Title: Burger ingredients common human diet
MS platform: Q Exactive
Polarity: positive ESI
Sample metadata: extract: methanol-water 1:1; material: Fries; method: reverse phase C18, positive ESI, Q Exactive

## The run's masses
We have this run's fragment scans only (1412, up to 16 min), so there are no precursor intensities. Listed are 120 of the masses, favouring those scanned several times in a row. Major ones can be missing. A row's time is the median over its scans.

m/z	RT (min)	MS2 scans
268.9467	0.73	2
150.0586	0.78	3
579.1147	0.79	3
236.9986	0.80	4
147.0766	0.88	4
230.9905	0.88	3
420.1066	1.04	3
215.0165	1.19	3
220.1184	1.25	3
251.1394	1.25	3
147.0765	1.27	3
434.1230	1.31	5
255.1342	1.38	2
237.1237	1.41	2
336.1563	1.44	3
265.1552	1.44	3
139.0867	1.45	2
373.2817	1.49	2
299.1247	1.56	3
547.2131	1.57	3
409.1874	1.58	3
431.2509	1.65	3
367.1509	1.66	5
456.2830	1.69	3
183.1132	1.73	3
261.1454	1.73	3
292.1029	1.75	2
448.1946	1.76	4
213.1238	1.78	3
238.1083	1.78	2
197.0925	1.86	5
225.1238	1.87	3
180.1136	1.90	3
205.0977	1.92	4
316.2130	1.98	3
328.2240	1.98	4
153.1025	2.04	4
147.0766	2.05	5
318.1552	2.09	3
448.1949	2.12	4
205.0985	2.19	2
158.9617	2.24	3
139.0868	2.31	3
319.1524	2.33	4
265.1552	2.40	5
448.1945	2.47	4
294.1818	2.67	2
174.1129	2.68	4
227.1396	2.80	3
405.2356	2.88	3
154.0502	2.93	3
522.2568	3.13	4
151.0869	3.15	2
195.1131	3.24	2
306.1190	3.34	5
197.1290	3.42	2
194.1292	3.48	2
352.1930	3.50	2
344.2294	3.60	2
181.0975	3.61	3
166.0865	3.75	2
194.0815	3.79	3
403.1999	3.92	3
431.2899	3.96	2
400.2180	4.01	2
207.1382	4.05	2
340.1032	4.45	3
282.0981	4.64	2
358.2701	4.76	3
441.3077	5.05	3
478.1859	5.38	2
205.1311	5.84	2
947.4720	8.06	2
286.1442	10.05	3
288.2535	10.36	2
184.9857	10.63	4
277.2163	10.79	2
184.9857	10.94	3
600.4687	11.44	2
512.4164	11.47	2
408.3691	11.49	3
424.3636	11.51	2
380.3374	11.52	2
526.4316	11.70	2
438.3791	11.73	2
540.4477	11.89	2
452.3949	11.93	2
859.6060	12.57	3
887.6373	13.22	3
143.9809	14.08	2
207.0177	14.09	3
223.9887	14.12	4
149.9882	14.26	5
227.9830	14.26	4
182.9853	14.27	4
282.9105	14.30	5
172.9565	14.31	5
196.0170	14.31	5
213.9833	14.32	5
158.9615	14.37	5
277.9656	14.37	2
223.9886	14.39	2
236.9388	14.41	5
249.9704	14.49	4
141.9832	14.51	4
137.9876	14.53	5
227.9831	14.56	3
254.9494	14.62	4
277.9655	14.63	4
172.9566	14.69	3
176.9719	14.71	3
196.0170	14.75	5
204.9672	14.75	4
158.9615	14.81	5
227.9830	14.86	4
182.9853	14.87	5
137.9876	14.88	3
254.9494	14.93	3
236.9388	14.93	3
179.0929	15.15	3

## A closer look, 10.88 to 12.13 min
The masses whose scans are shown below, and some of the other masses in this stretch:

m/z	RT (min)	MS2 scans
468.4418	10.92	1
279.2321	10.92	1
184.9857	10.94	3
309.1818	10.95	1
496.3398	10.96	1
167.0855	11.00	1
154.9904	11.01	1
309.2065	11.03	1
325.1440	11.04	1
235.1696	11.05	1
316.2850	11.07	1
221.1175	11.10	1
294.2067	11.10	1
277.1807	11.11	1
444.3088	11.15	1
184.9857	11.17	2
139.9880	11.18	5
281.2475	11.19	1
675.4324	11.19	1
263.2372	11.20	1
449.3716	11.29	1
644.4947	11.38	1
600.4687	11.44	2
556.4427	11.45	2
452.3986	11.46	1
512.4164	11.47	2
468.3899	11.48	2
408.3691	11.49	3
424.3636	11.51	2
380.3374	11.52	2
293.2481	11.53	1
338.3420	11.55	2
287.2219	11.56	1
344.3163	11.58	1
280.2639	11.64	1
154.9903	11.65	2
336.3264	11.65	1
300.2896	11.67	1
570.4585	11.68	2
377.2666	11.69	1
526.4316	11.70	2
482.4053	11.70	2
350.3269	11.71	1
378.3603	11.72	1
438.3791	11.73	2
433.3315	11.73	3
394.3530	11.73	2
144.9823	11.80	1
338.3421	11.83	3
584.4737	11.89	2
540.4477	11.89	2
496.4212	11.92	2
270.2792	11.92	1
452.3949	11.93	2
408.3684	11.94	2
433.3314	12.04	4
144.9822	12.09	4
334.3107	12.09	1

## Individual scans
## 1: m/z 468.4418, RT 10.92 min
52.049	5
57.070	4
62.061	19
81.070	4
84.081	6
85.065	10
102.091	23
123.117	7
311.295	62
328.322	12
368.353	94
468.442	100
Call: Likely CCCCCCCCCCCCCCCCCC(=O)OCCN1C(C)(C)CC(O)CC1(C)C or a close isomer (C29H57NO3, [M+H]+). Likely class: Fatty Acyls.
Peak formulas, by exact mass: 468.442 C29H58NO3+ (precursor); 368.353 C23H46NO2+ (C6H12O lost); 328.322 C20H42NO2+ (C9H16O lost); 311.295 C20H39O2+ (C9H19NO lost); 123.117 C9H15+; 102.091 C5H12NO+; 85.065 C5H9O+; 84.081 C5H10N+; 62.061 C2H8NO+; 57.070 C4H9+

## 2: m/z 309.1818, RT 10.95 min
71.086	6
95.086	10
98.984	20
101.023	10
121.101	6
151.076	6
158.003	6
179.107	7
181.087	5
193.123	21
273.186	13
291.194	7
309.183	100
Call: Best ion formula, uncertain: C14H30O5P+. The call may need more than this one scan.
Peak formulas, by exact mass: 309.183 C14H30O5P+ (precursor); 193.123 C12H17O2+; 179.107 C11H15O2+; 151.076 C9H11O2+; 121.101 C9H13+; 98.984 H4O4P+; 95.086 C7H11+; 71.086 C5H11+

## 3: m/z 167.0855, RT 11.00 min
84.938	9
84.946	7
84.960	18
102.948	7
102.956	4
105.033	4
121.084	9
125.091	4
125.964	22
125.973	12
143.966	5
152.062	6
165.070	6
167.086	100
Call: Best ion formula, uncertain: C13H11+. Possibly formed in the source.

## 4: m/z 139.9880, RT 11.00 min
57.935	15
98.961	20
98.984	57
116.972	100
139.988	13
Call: Reads as inorganic or metal-containing ion.

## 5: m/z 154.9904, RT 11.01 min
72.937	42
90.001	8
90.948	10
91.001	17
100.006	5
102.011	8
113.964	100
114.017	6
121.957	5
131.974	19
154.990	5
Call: Likely iron adduct ion: FeC4H7N2O+.

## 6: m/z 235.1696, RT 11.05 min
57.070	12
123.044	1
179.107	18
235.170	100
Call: [M+H]+ of C15H22O2, probably 3,5-Ditert-butyl-4-hydroxybenzaldehyde, CC(C)(C)c1cc(C=O)cc(C(C)(C)C)c1O.
Peak formulas, by exact mass: 235.170 C15H23O2+ (precursor); 179.107 C11H15O2+ from *c1cc(C=O)cc(C(C)(C)C)c1O; 123.044 C7H7O2+ (C8H16 lost); 57.070 C4H9+ from *C(C)(C)C
Structure candidates for C15H22O2 [M+H]+, most likely first: 3,5-Ditert-butyl-4-hydroxybenzaldehyde, CC(C)(C)c1cc(C=O)cc(C(C)(C)C)c1O (0.88); 3,5-Di-tert-butylsalicylaldehyde, CC(C)(C)c1cc(C=O)c(O)c(C(C)(C)C)c1 (0.06); none of these (0.06)

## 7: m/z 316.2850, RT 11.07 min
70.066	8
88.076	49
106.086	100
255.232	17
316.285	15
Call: Likely N,N-bis(2-hydroxyethyl)tetradecanamide, CCCCCCCCCCCCCC(=O)N(CCO)CCO or a close isomer (C18H37NO3, [M+H]+). Likely class: Fatty Acyls.
Peak formulas, by exact mass: 316.285 C18H38NO3+ (precursor); 255.232 C16H31O2+ (C2H7NO lost); 106.086 C4H12NO2+; 88.076 C4H10NO+; 70.066 C4H8N+

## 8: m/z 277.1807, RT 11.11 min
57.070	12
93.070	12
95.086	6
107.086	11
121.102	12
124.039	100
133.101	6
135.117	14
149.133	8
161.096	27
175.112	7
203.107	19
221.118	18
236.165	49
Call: Best ion formula, uncertain: C17H25O3+. Possibly formed in the source. Much of the strong signal is not assigned to this ion.

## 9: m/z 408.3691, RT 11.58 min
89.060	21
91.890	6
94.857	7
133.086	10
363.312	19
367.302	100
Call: Best ion formula, uncertain: C22H50NO5+. This scan alone may not settle the call. Much of the strong signal is not assigned to this ion.

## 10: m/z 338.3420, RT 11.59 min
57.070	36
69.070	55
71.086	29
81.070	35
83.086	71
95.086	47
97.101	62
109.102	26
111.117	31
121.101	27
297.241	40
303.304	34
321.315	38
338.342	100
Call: C22H44NO+; most likely C22H43NO as [M+H]+. No structure assigned. Likely class: Fatty Acyls.
Peak formulas, by exact mass: 338.342 C22H44NO+ (precursor); 321.315 C22H41O+ (NH3 lost); 303.304 C22H39+ (H2O + NH3 lost); 121.101 C9H13+; 111.117 C8H15+; 109.102 C8H13+; 97.101 C7H13+; 95.086 C7H11+; 83.086 C6H11+; 81.070 C6H9+; 71.086 C5H11+; 69.070 C5H9+; 57.070 C4H9+

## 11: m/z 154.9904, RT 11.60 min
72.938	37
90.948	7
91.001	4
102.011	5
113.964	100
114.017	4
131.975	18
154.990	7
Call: Reads as inorganic or metal-containing ion.

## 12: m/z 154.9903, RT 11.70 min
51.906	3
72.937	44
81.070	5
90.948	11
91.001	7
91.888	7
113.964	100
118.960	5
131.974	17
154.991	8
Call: Reads as inorganic or metal-containing ion.

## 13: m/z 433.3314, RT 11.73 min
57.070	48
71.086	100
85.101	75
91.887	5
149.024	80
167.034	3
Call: C27H45O4+; most likely C27H44O4 as [M+H]+. No structure assigned. Likely class: Benzene and substituted derivatives.
Peak formulas, by exact mass: 149.024 C8H5O3+; 85.101 C6H13+; 71.086 C5H11+; 57.070 C4H9+
Structure candidates for C27H44O4 [M+H]+, most likely first: CC(C)CCCCCCCOC(=O)c1ccccc1C(=O)OCCCCCCC(C)C (0.14); 2-O-decyl 1-O-nonyl benzene-1,2-dicarboxylate, CCCCCCCCCCOC(=O)c1ccccc1C(=O)OCCCCCCCCC (0.09); none of these (0.77)

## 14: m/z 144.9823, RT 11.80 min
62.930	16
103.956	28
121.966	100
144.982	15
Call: Reads as inorganic or metal-containing ion.

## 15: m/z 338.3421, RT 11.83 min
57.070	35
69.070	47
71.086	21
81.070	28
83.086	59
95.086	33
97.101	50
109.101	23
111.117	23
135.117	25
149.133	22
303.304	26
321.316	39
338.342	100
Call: C22H44NO+; most likely C22H43NO as [M+H]+. No structure assigned. Likely class: Fatty Acyls.
Peak formulas, by exact mass: 338.342 C22H44NO+ (precursor); 321.316 C22H41O+ (NH3 lost); 303.304 C22H39+ (H2O + NH3 lost); 149.133 C11H17+; 135.117 C10H15+; 111.117 C8H15+; 109.101 C8H13+; 97.101 C7H13+; 95.086 C7H11+; 83.086 C6H11+; 81.070 C6H9+; 71.086 C5H11+; 69.070 C5H9+; 57.070 C4H9+

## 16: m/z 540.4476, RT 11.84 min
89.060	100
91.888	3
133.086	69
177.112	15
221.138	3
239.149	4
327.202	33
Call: [M+NH4]+ of C28H58O8; a weak lead is CCCCCCCCCCCCCCOCCOCCOCCOCCOCCOCCOCCO or something close to it. Likely class: Organooxygen compounds.
Peak formulas, by exact mass: 327.202 C14H31O8+

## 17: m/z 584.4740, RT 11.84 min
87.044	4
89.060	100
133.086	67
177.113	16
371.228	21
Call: [M+NH4]+ of C30H62O9; a weak lead is CCCCCCCCCCCCCCOCCOCCOCCOCCOCCOCCOCCOCCO or something close to it. Likely class: Organooxygen compounds.
Peak formulas, by exact mass: 371.228 C16H35O9+; 177.113 C8H17O4+; 133.086 C6H13O3+; 89.060 C4H9O2+

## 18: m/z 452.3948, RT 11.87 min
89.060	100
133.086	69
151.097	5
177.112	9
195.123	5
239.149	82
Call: Likely CCCCCCCCCCCCCCOCCOCCOCCOCCOCCO or a close isomer (C24H50O6, [M+NH4]+). Likely class: Organooxygen compounds.
Peak formulas, by exact mass: 239.149 C10H23O6+; 195.123 C8H19O5+; 151.097 C6H15O4+

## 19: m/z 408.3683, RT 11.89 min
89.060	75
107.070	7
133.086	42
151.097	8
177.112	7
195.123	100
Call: [M+NH4]+ of C22H46O5; a weak lead is 2-[2-[2-(2-tetradecoxyethoxy)ethoxy]ethoxy]ethanol, CCCCCCCCCCCCCCOCCOCCOCCOCCO or something close to it. Likely class: Organooxygen compounds.
Peak formulas, by exact mass: 195.123 C8H19O5+; 151.097 C6H15O4+; 107.070 C4H11O3+

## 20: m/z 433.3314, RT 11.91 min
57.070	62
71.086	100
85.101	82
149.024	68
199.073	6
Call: C27H45O4+; most likely C27H44O4 as [M+H]+. No structure assigned. Likely class: Benzene and substituted derivatives.
Peak formulas, by exact mass: 149.024 C8H5O3+; 85.101 C6H13+; 71.086 C5H11+; 57.070 C4H9+
Structure candidates for C27H44O4 [M+H]+, most likely first: CC(C)CCCCCCCOC(=O)c1ccccc1C(=O)OCCCCCCC(C)C (0.14); 2-O-decyl 1-O-nonyl benzene-1,2-dicarboxylate, CCCCCCCCCCOC(=O)c1ccccc1C(=O)OCCCCCCCCC (0.09); none of these (0.77)

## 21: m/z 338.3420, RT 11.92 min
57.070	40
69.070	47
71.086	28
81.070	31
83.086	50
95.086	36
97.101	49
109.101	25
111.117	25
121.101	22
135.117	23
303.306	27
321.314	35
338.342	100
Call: C22H44NO+; most likely C22H43NO as [M+H]+. No structure assigned. Likely class: Fatty Acyls.
Peak formulas, by exact mass: 338.342 C22H44NO+ (precursor); 303.306 C22H39+ (H2O + NH3 lost); 135.117 C10H15+; 121.101 C9H13+; 111.117 C8H15+; 109.101 C8H13+; 97.101 C7H13+; 95.086 C7H11+; 83.086 C6H11+; 81.070 C6H9+; 71.086 C5H11+; 69.070 C5H9+; 57.070 C4H9+

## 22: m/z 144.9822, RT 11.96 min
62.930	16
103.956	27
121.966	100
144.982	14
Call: Reads as inorganic or metal-containing ion.

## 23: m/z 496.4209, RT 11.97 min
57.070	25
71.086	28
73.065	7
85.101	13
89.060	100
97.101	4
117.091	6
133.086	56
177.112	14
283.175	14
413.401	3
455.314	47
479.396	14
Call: [M+NH4]+ of C26H54O7; a weak lead is 3,6,9,12,15,18-Hexaoxadotriacontan-1-ol, CCCCCCCCCCCCCCOCCOCCOCCOCCOCCOCCO or something close to it. Likely class: Organooxygen compounds.
Peak formulas, by exact mass: 479.396 C26H55O7+ (NH3 lost); 283.175 C12H27O7+; 117.091 C6H13O2+; 97.101 C7H13+; 85.101 C6H13+; 73.065 C4H9O+; 71.086 C5H11+; 57.070 C4H9+
Structure candidates for C26H54O7 [M+NH4]+, most likely first: 3,6,9,12,15,18-Hexaoxadotriacontan-1-ol, CCCCCCCCCCCCCCOCCOCCOCCOCCOCCOCCO (0.42); none of these (0.58)

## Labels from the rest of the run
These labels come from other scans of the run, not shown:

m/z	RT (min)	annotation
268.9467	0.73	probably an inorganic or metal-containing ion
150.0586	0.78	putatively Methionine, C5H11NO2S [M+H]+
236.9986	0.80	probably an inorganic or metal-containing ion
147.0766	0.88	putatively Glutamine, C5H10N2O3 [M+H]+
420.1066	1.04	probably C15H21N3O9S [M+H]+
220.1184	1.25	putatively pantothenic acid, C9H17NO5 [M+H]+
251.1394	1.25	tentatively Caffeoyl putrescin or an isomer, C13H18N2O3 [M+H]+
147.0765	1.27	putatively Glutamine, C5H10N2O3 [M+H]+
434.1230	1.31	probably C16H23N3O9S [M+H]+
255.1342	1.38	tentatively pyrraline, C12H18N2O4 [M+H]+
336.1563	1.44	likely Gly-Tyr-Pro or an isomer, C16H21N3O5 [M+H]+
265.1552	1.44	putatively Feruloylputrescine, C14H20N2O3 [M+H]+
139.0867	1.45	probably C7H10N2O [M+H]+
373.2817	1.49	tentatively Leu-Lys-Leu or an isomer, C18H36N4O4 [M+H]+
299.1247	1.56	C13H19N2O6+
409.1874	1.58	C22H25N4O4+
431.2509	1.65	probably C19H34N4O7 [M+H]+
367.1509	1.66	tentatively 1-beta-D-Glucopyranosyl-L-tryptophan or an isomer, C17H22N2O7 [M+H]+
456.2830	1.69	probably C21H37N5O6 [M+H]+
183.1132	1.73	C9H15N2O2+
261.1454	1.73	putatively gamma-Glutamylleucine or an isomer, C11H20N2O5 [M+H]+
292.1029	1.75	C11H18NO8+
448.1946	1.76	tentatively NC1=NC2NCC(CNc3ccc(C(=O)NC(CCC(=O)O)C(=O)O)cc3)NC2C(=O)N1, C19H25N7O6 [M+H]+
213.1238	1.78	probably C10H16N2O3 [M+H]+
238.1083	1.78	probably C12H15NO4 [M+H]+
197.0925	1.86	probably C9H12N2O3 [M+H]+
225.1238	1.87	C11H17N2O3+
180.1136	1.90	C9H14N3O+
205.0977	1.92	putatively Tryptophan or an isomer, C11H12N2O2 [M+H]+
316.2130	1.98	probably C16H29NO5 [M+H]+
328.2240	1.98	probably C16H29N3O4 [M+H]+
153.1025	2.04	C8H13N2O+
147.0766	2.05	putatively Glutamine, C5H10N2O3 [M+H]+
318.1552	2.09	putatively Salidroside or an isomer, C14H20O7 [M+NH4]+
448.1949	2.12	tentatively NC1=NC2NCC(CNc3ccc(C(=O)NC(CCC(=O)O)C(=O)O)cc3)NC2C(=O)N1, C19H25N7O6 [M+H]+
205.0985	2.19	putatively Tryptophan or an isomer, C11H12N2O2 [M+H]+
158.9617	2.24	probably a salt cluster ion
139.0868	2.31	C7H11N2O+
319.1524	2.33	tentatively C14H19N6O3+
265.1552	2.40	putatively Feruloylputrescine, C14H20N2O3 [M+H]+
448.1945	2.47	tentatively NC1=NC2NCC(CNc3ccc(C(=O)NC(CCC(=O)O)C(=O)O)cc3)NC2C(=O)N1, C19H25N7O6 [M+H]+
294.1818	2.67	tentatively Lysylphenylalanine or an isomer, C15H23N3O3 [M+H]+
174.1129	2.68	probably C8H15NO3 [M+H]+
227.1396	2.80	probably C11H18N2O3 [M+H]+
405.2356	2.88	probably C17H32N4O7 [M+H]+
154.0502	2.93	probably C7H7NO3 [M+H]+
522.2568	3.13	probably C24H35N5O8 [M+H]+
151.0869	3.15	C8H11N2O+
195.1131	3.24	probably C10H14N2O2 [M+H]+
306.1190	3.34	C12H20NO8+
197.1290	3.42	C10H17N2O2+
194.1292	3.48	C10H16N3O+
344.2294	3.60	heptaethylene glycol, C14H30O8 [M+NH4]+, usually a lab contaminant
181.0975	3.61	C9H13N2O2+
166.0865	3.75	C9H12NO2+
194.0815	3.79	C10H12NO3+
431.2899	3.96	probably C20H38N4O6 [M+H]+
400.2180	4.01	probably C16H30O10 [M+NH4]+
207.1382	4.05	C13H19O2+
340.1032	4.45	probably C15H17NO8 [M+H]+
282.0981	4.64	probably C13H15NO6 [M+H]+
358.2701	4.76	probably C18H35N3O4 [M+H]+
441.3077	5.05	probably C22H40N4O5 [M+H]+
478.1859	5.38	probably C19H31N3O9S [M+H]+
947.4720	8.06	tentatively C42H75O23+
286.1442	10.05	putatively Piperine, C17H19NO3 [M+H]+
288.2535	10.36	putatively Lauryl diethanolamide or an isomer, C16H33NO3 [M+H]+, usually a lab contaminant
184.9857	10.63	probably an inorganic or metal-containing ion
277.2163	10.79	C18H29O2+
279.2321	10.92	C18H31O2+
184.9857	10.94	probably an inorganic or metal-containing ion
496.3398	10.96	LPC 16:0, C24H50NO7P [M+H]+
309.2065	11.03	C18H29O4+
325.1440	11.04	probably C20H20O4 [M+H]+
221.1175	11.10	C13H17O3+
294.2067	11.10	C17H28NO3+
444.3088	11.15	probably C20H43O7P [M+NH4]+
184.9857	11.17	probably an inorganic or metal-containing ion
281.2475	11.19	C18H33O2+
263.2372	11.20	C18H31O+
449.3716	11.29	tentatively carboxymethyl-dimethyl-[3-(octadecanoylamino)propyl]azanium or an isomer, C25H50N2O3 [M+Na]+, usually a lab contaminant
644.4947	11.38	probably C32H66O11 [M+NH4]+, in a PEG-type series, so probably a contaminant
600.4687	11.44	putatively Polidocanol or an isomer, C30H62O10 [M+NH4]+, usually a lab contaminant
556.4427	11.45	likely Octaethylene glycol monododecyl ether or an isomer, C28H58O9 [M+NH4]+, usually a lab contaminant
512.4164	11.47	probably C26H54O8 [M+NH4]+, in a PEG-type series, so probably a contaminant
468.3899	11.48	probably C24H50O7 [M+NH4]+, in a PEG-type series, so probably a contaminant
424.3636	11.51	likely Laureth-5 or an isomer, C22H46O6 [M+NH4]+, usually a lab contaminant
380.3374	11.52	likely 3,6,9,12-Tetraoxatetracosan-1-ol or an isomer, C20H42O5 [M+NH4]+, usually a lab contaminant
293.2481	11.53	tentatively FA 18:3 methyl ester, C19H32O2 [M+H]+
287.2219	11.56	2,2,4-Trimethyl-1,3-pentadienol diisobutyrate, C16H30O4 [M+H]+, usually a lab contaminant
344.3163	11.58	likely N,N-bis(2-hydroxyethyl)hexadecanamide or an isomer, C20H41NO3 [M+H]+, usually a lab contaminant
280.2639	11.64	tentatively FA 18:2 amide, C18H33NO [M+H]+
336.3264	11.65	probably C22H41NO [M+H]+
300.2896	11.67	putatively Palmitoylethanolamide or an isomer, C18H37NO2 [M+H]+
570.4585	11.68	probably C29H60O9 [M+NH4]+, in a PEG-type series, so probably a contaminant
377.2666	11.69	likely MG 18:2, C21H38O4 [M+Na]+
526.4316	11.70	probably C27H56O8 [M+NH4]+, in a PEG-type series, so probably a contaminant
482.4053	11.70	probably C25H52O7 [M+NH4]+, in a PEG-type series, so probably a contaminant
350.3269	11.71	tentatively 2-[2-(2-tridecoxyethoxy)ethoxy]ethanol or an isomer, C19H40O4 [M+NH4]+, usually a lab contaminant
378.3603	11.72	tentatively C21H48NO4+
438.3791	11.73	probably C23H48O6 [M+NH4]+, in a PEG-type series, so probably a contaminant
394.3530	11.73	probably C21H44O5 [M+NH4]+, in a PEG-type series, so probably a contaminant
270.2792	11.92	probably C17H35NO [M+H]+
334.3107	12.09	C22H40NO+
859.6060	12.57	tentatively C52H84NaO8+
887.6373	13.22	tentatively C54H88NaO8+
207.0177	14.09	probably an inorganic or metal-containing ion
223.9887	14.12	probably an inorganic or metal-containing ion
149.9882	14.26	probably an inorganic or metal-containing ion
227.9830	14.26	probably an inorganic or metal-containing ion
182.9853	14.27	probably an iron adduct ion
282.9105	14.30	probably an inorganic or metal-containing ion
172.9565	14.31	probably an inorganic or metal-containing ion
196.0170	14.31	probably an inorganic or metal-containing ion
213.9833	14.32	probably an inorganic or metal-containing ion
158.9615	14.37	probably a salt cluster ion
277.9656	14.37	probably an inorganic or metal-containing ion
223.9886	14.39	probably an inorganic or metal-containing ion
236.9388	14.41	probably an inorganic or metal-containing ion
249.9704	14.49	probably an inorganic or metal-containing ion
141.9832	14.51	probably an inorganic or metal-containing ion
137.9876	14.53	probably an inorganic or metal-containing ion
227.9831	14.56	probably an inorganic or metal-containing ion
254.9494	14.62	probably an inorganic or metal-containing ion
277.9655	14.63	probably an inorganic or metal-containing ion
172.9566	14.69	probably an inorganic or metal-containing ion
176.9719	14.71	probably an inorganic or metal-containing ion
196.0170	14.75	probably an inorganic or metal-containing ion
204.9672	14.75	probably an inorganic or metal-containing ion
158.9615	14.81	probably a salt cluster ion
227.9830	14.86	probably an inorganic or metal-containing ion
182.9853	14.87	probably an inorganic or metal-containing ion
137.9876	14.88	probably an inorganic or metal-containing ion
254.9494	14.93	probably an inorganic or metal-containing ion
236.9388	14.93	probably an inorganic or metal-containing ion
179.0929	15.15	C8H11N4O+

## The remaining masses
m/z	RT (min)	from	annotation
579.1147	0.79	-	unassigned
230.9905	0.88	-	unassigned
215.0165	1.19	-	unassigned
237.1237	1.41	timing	probably [M+H-H2O]+ of the molecule that gives 255.1342 (tentatively pyrraline)
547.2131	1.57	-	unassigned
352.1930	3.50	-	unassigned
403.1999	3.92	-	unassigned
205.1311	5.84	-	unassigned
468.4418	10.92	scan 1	likely CCCCCCCCCCCCCCCCCC(=O)OCCN1C(C)(C)CC(O)CC1(C)C or an isomer, C29H57NO3 [M+H]+, usually a lab contaminant
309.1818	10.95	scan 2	tentatively C14H30O5P+
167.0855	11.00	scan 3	tentatively C13H11+
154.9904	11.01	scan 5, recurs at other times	probably an iron adduct ion (perhaps background, or a peak's tail)
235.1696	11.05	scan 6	likely 3,5-Ditert-butyl-4-hydroxybenzaldehyde, C15H22O2 [M+H]+, usually a lab contaminant
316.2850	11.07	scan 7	likely N,N-bis(2-hydroxyethyl)tetradecanamide or an isomer, C18H37NO3 [M+H]+, usually a lab contaminant
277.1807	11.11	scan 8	tentatively C17H25O3+ (the spectrum may be mixed)
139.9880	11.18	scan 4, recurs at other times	probably an inorganic or metal-containing ion (perhaps background, or a peak's tail)
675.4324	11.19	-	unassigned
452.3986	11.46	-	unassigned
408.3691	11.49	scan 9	tentatively C22H50NO5+ (the spectrum may be mixed), in a PEG-type series, so probably a contaminant
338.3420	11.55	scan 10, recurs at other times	probably C22H43NO [M+H]+ (perhaps background, or a peak's tail)
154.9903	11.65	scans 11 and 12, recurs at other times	probably an inorganic or metal-containing ion (perhaps background, or a peak's tail)
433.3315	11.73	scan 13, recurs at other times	probably C27H44O4 [M+H]+ (perhaps background, or a peak's tail)
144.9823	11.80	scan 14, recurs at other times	probably an inorganic or metal-containing ion (perhaps background, or a peak's tail)
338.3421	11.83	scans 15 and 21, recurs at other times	probably C22H43NO [M+H]+ (perhaps background, or a peak's tail)
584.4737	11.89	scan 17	tentatively CCCCCCCCCCCCCCOCCOCCOCCOCCOCCOCCOCCOCCO or an isomer, C30H62O9 [M+NH4]+, usually a lab contaminant
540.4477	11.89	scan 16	tentatively CCCCCCCCCCCCCCOCCOCCOCCOCCOCCOCCOCCO or an isomer, C28H58O8 [M+NH4]+, usually a lab contaminant
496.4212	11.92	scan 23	tentatively 3,6,9,12,15,18-Hexaoxadotriacontan-1-ol or an isomer, C26H54O7 [M+NH4]+, usually a lab contaminant
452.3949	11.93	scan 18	likely CCCCCCCCCCCCCCOCCOCCOCCOCCOCCO or an isomer, C24H50O6 [M+NH4]+, usually a lab contaminant
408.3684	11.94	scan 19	tentatively 2-[2-[2-(2-tetradecoxyethoxy)ethoxy]ethoxy]ethanol or an isomer, C22H46O5 [M+NH4]+, usually a lab contaminant
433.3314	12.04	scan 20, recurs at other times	probably C27H44O4 [M+H]+ (perhaps background, or a peak's tail)
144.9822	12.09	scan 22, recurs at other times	probably an inorganic or metal-containing ion (perhaps background, or a peak's tail)
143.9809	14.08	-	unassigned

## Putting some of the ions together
- At 1.38 min, 2 masses probably come from one molecule, tentatively pyrraline (C12H18N2O4): 255.1342 [M+H]+ and 237.1237 [M+H-H2O]+.